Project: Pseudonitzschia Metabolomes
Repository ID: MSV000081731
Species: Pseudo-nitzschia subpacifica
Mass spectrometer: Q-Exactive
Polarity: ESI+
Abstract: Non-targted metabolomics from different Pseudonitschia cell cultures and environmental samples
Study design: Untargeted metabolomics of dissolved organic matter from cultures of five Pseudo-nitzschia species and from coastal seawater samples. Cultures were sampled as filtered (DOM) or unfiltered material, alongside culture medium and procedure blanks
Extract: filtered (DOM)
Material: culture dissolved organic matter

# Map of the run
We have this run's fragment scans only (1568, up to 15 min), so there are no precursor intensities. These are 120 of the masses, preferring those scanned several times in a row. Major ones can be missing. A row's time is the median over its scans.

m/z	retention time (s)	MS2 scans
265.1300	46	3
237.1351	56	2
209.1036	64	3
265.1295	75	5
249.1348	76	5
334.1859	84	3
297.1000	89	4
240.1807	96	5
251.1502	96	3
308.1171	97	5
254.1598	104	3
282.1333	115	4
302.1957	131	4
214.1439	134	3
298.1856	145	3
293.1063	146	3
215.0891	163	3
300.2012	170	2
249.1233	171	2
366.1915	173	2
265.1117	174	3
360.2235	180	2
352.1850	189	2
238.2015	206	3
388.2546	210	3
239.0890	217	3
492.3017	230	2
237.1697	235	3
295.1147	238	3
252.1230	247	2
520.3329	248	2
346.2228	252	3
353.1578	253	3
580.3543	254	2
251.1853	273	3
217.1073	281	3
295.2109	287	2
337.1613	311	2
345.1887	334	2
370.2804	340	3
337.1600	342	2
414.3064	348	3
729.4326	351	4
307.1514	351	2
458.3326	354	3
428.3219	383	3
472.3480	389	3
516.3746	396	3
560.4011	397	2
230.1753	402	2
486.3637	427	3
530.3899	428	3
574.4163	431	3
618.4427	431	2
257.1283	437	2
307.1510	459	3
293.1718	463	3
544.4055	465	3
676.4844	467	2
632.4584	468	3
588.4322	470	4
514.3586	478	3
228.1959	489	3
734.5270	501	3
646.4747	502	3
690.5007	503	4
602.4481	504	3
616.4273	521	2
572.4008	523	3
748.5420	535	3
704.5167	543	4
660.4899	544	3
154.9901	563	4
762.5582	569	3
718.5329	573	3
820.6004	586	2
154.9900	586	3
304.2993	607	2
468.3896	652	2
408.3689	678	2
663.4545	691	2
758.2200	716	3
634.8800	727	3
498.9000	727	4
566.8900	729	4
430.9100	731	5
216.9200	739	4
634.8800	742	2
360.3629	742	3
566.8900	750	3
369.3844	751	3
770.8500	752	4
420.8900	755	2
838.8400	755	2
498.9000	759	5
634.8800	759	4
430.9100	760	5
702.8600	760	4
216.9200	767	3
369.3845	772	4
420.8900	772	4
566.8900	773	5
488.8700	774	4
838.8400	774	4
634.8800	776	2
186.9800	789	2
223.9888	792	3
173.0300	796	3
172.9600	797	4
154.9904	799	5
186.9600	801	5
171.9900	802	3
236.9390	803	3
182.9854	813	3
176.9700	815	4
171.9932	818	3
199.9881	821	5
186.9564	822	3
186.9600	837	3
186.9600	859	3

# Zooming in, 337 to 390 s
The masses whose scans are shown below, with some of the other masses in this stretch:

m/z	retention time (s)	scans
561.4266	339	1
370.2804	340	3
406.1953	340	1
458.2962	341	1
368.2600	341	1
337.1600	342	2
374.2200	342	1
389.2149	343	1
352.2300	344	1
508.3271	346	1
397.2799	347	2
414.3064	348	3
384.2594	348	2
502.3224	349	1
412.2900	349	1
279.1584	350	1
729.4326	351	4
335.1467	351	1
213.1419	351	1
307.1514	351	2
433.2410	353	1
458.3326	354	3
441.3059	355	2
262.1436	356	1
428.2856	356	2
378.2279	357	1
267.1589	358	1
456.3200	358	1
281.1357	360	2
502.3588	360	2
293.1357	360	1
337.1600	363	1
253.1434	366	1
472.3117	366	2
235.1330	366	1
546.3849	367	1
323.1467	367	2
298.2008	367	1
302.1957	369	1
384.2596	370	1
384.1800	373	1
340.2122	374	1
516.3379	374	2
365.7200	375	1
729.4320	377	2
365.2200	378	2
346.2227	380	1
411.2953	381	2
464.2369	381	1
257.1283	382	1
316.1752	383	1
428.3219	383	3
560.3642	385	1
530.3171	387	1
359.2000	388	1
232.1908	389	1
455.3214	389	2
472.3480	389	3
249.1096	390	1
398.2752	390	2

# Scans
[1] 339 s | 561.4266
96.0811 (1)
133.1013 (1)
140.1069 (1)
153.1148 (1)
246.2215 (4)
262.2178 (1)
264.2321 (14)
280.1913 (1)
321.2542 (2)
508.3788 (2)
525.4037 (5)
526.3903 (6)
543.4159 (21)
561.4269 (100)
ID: Composition C33H57N2O5+; not identified further. (p = 1.00)

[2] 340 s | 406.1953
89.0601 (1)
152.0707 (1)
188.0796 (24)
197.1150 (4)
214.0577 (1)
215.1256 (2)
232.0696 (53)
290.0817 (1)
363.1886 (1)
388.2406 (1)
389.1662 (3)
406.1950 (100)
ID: Ion formula probably C18H29N3NaO6+. (p = 0.61)

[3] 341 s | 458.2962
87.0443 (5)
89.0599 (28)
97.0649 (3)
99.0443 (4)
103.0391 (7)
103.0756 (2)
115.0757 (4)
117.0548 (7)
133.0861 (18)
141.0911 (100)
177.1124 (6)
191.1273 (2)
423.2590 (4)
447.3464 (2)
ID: C20H44NO10+; most likely C20H40O10 as [M+NH4]+. No structure assigned. (p = 0.87)

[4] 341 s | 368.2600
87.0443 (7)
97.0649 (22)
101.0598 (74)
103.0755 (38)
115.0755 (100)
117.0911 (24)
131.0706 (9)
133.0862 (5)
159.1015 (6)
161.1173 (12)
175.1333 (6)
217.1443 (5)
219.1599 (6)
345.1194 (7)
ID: Fragments with one fitting formula: 117.0911 C6H13O2+, 115.0755 C6H11O2+, 103.0755 C5H11O2+, 101.0598 C5H9O2+, 97.0649 C6H9O+.

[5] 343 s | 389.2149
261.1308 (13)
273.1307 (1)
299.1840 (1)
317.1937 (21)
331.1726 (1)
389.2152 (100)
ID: Composition C17H34NaO8+; not identified further. (p = 0.96)

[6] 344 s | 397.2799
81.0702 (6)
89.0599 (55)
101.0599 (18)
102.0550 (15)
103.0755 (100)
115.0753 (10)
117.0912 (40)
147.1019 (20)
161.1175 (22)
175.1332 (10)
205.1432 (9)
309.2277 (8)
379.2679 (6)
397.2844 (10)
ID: C19H41O8+; most likely C19H40O8 as [M+H]+. No structure assigned. (p = 0.89)

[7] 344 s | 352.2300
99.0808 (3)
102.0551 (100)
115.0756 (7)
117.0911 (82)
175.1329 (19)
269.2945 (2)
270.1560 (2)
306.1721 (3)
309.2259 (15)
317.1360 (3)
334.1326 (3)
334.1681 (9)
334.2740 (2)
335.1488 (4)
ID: Tentative formulas, best first: C20H34NO2S+ 0.18. Fragments with one fitting formula: 117.0911 C6H13O2+, 115.0756 C6H11O2+, 102.0551 C4H8NO2+.

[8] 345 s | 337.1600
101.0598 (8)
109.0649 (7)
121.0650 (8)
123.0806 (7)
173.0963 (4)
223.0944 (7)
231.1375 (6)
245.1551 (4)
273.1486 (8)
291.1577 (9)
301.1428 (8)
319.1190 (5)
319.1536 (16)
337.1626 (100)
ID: Reads as calcium adduct ion (CaC13H31NO4S+). This scan alone may not settle the call. (p = 0.67)

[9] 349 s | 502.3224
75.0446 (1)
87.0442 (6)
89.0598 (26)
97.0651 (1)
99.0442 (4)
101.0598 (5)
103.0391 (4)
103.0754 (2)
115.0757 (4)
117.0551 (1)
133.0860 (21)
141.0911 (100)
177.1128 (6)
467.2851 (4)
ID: C22H48NO11+; most likely C22H44O11 as [M+NH4]+. No structure assigned. (p = 0.98)

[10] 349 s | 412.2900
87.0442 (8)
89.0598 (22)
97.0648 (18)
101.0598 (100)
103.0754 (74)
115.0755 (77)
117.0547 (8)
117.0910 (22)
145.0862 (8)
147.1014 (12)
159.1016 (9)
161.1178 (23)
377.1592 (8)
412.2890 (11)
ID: C19H42NO8+; most likely C19H38O8 as [M+NH4]+. No structure assigned. (p = 0.82)

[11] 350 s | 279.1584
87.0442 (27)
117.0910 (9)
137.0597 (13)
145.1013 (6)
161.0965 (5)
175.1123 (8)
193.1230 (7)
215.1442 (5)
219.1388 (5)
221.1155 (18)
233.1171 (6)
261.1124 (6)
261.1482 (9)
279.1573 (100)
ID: Neutral losses: H2O to 261.1482, C2H6O to 233.1171. Fragments with one fitting formula: 145.1013 C11H13+, 117.0910 C6H13O2+, 87.0442 C4H7O2+.

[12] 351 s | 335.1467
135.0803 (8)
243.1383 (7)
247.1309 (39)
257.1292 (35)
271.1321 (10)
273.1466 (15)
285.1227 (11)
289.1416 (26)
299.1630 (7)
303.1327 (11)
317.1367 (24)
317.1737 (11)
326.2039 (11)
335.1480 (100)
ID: C16H24NaO6+; most likely C16H24O6 as [M+Na]+. No structure assigned. (p = 0.94)

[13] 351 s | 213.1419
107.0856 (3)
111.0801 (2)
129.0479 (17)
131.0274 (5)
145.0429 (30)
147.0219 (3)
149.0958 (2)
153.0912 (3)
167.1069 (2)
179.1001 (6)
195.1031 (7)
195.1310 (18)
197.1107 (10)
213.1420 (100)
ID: Neutral losses: H2O to 195.1310. Fragments with one fitting formula: 107.0856 C8H11+.

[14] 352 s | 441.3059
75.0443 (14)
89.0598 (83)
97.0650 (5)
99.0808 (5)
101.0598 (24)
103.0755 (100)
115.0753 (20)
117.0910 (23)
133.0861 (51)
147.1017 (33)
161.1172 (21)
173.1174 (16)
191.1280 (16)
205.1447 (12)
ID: C21H45O9+; most likely C21H44O9 as [M+H]+. No structure assigned. (p = 0.87)

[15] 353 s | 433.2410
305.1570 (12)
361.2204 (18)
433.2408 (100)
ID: Ion formula probably C19H38NaO9+. (p = 0.57)

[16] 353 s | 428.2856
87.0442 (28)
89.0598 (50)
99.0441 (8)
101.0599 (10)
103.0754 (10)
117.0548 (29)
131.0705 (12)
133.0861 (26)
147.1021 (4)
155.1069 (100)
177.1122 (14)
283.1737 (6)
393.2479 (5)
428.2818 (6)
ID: C19H42NO9+; most likely C19H38O9 as [M+NH4]+. No structure assigned. (p = 0.93)

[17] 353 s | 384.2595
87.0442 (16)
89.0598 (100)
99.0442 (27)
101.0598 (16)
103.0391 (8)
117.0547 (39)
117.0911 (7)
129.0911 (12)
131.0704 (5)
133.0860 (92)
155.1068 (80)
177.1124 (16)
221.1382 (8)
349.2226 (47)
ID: C17H38NO8+; most likely C17H34O8 as [M+NH4]+. No structure assigned. (p = 0.99)

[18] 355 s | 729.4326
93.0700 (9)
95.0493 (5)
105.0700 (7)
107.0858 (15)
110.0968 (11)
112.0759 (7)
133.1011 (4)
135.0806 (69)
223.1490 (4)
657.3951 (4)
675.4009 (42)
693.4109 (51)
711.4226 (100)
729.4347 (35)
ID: C40H61N2O10+; most likely C40H60N2O10 as [M+H]+. No structure assigned. (p = 0.75)

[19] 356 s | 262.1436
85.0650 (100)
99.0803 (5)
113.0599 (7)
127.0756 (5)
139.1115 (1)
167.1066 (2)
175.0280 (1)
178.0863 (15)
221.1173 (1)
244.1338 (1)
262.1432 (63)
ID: Composition C15H20NO3+; not identified further. (p = 0.99)

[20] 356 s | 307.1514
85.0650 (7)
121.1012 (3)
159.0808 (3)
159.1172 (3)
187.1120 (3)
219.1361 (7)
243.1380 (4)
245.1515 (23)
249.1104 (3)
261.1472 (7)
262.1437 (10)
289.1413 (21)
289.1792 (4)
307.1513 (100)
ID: C15H24NaO5+; most likely C15H24O5 as [M+Na]+. No structure assigned. (p = 0.76)

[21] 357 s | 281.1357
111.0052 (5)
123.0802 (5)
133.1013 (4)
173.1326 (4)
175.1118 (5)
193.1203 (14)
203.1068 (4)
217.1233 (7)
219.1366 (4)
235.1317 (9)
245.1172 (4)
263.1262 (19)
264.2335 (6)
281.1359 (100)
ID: Ion formula probably C13H22NaO5+. This scan alone may not settle the call. (p = 0.82)

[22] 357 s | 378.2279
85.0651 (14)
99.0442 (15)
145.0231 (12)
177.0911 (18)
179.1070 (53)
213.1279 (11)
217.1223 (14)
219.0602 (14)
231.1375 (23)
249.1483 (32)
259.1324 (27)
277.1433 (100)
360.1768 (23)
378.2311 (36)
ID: Ion formula probably C21H32NO5+. (p = 0.82)

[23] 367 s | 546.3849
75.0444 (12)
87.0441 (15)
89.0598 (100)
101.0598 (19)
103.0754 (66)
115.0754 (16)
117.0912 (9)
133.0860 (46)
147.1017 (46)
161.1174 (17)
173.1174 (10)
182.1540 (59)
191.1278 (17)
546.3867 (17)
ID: Composition C25H56NO11+; not identified further. (p = 0.94) Likely class: Organooxygen compounds.

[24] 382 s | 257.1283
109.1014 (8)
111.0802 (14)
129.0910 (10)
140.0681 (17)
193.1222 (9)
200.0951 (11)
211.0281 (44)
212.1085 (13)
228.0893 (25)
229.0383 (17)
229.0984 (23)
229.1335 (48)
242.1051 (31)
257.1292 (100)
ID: Ion formula probably C15H17N2O2+. (p = 0.85)

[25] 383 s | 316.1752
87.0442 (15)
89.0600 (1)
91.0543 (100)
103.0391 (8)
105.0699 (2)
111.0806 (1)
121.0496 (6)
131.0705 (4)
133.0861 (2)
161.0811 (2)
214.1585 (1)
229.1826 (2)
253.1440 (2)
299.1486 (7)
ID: C15H26NO6+; most likely C15H22O6 as [M+NH4]+. No structure assigned. (p = 0.97). Likely class: Benzene and substituted derivatives.
Candidates for C15H22O6 [M+NH4]+, with the chance of each:
  benzyl 2-[2-[2-(2-hydroxyethoxy)ethoxy]ethoxy]acetate, O=C(COCCOCCOCCO)OCc1ccccc1: 0.18
  2-[2-[2-(2-phenylmethoxyethoxy)ethoxy]ethoxy]acetic acid, O=C(O)COCCOCCOCCOCc1ccccc1: 0.18
  not listed: 0.64

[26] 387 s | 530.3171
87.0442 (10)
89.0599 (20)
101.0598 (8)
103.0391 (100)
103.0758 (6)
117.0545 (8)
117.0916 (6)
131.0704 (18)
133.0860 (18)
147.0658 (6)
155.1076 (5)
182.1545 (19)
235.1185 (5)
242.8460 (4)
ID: C23H48NO12+; most likely C23H44O12 as [M+NH4]+. No structure assigned. (p = 0.97) Likely class: Carboxylic acids and derivatives.

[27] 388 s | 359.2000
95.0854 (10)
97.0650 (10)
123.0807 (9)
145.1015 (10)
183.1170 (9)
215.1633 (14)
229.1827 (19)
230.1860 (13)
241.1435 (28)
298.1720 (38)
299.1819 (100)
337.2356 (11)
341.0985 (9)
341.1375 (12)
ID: Fragments with one fitting formula: 145.1015 C11H13+, 123.0807 C8H11O+, 97.0650 C6H9O+, 95.0854 C7H11+.

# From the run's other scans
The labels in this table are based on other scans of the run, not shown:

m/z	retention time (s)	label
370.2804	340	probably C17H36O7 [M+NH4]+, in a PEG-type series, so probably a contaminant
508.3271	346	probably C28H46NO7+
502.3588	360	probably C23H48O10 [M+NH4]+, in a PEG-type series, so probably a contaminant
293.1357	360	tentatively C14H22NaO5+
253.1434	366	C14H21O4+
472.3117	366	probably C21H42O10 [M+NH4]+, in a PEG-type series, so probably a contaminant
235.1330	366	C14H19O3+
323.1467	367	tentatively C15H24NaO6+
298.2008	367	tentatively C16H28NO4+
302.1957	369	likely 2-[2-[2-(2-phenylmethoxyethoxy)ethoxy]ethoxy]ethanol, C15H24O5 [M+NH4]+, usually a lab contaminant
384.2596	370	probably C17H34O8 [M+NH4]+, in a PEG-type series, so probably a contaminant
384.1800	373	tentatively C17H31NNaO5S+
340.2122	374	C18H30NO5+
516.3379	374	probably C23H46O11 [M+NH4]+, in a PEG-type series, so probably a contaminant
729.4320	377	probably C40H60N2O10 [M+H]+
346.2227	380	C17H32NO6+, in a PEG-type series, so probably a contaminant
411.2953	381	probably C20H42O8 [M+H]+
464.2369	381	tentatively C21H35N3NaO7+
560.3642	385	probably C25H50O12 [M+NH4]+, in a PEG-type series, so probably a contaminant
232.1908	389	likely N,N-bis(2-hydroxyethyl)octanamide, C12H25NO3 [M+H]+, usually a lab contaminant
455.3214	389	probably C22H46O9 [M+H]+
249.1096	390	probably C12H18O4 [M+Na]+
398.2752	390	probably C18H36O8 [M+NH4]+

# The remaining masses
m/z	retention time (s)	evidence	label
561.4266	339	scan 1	C33H57N2O5+
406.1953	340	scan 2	tentatively C18H29N3NaO6+
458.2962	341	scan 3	probably C20H40O10 [M+NH4]+
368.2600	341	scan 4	unassigned
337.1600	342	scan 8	probably a calcium adduct ion
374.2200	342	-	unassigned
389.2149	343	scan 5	C17H34NaO8+
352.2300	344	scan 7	unassigned
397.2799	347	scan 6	probably C19H40O8 [M+H]+
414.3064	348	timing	probably [M+NH4]+ of the molecule that gives 397.2799 (C19H40O8)
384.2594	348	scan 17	probably C17H34O8 [M+NH4]+, in a PEG-type series, so probably a contaminant
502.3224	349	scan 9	probably C22H44O11 [M+NH4]+
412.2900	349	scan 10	probably C19H38O8 [M+NH4]+
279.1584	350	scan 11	unassigned
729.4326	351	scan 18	probably C40H60N2O10 [M+H]+
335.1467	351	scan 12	probably C16H24O6 [M+Na]+
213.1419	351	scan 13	unassigned
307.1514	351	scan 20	probably C15H24O5 [M+Na]+
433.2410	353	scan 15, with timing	probably [M+Na]+ of the molecule that gives 428.2856 (C19H38O9), in a PEG-type series, so probably a contaminant
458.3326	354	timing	probably [M+NH4]+ of the molecule that gives 441.3059 (C21H44O9)
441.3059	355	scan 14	probably C21H44O9 [M+H]+
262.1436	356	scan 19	C15H20NO3+
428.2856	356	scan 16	probably C19H38O9 [M+NH4]+, in a PEG-type series, so probably a contaminant
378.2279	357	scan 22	tentatively C21H32NO5+
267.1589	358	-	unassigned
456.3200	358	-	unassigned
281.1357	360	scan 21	tentatively C13H22NaO5+
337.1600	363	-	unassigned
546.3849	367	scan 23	C25H56NO11+, in a PEG-type series, so probably a contaminant
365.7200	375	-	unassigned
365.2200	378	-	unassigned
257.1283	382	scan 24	tentatively C15H17N2O2+
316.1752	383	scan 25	probably C15H22O6 [M+NH4]+, in a PEG-type series, so probably a contaminant
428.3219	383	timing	probably [M+NH4]+ of the molecule that gives 411.2953 (C20H42O8)
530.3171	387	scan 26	probably C23H44O12 [M+NH4]+
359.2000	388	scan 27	unassigned
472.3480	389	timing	probably [M+NH4]+ of the molecule that gives 455.3214 (C22H46O9)

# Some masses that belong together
- At 347 s, 2 masses probably come from one molecule, C19H40O8: 397.2799 [M+H]+ and 414.3064 [M+NH4]+.
- At 355 s, 2 masses probably come from one molecule, C21H44O9: 441.3059 [M+H]+ and 458.3326 [M+NH4]+.
- At 356 s, 2 masses probably come from one molecule, C19H38O9, in a PEG-type series, so probably a contaminant: 428.2856 [M+NH4]+ and 433.2410 [M+Na]+.
- At 381 s, 2 masses probably come from one molecule, C20H42O8: 411.2953 [M+H]+ and 428.3219 [M+NH4]+.
- At 389 s, 2 masses probably come from one molecule, C22H46O9: 455.3214 [M+H]+ and 472.3480 [M+NH4]+.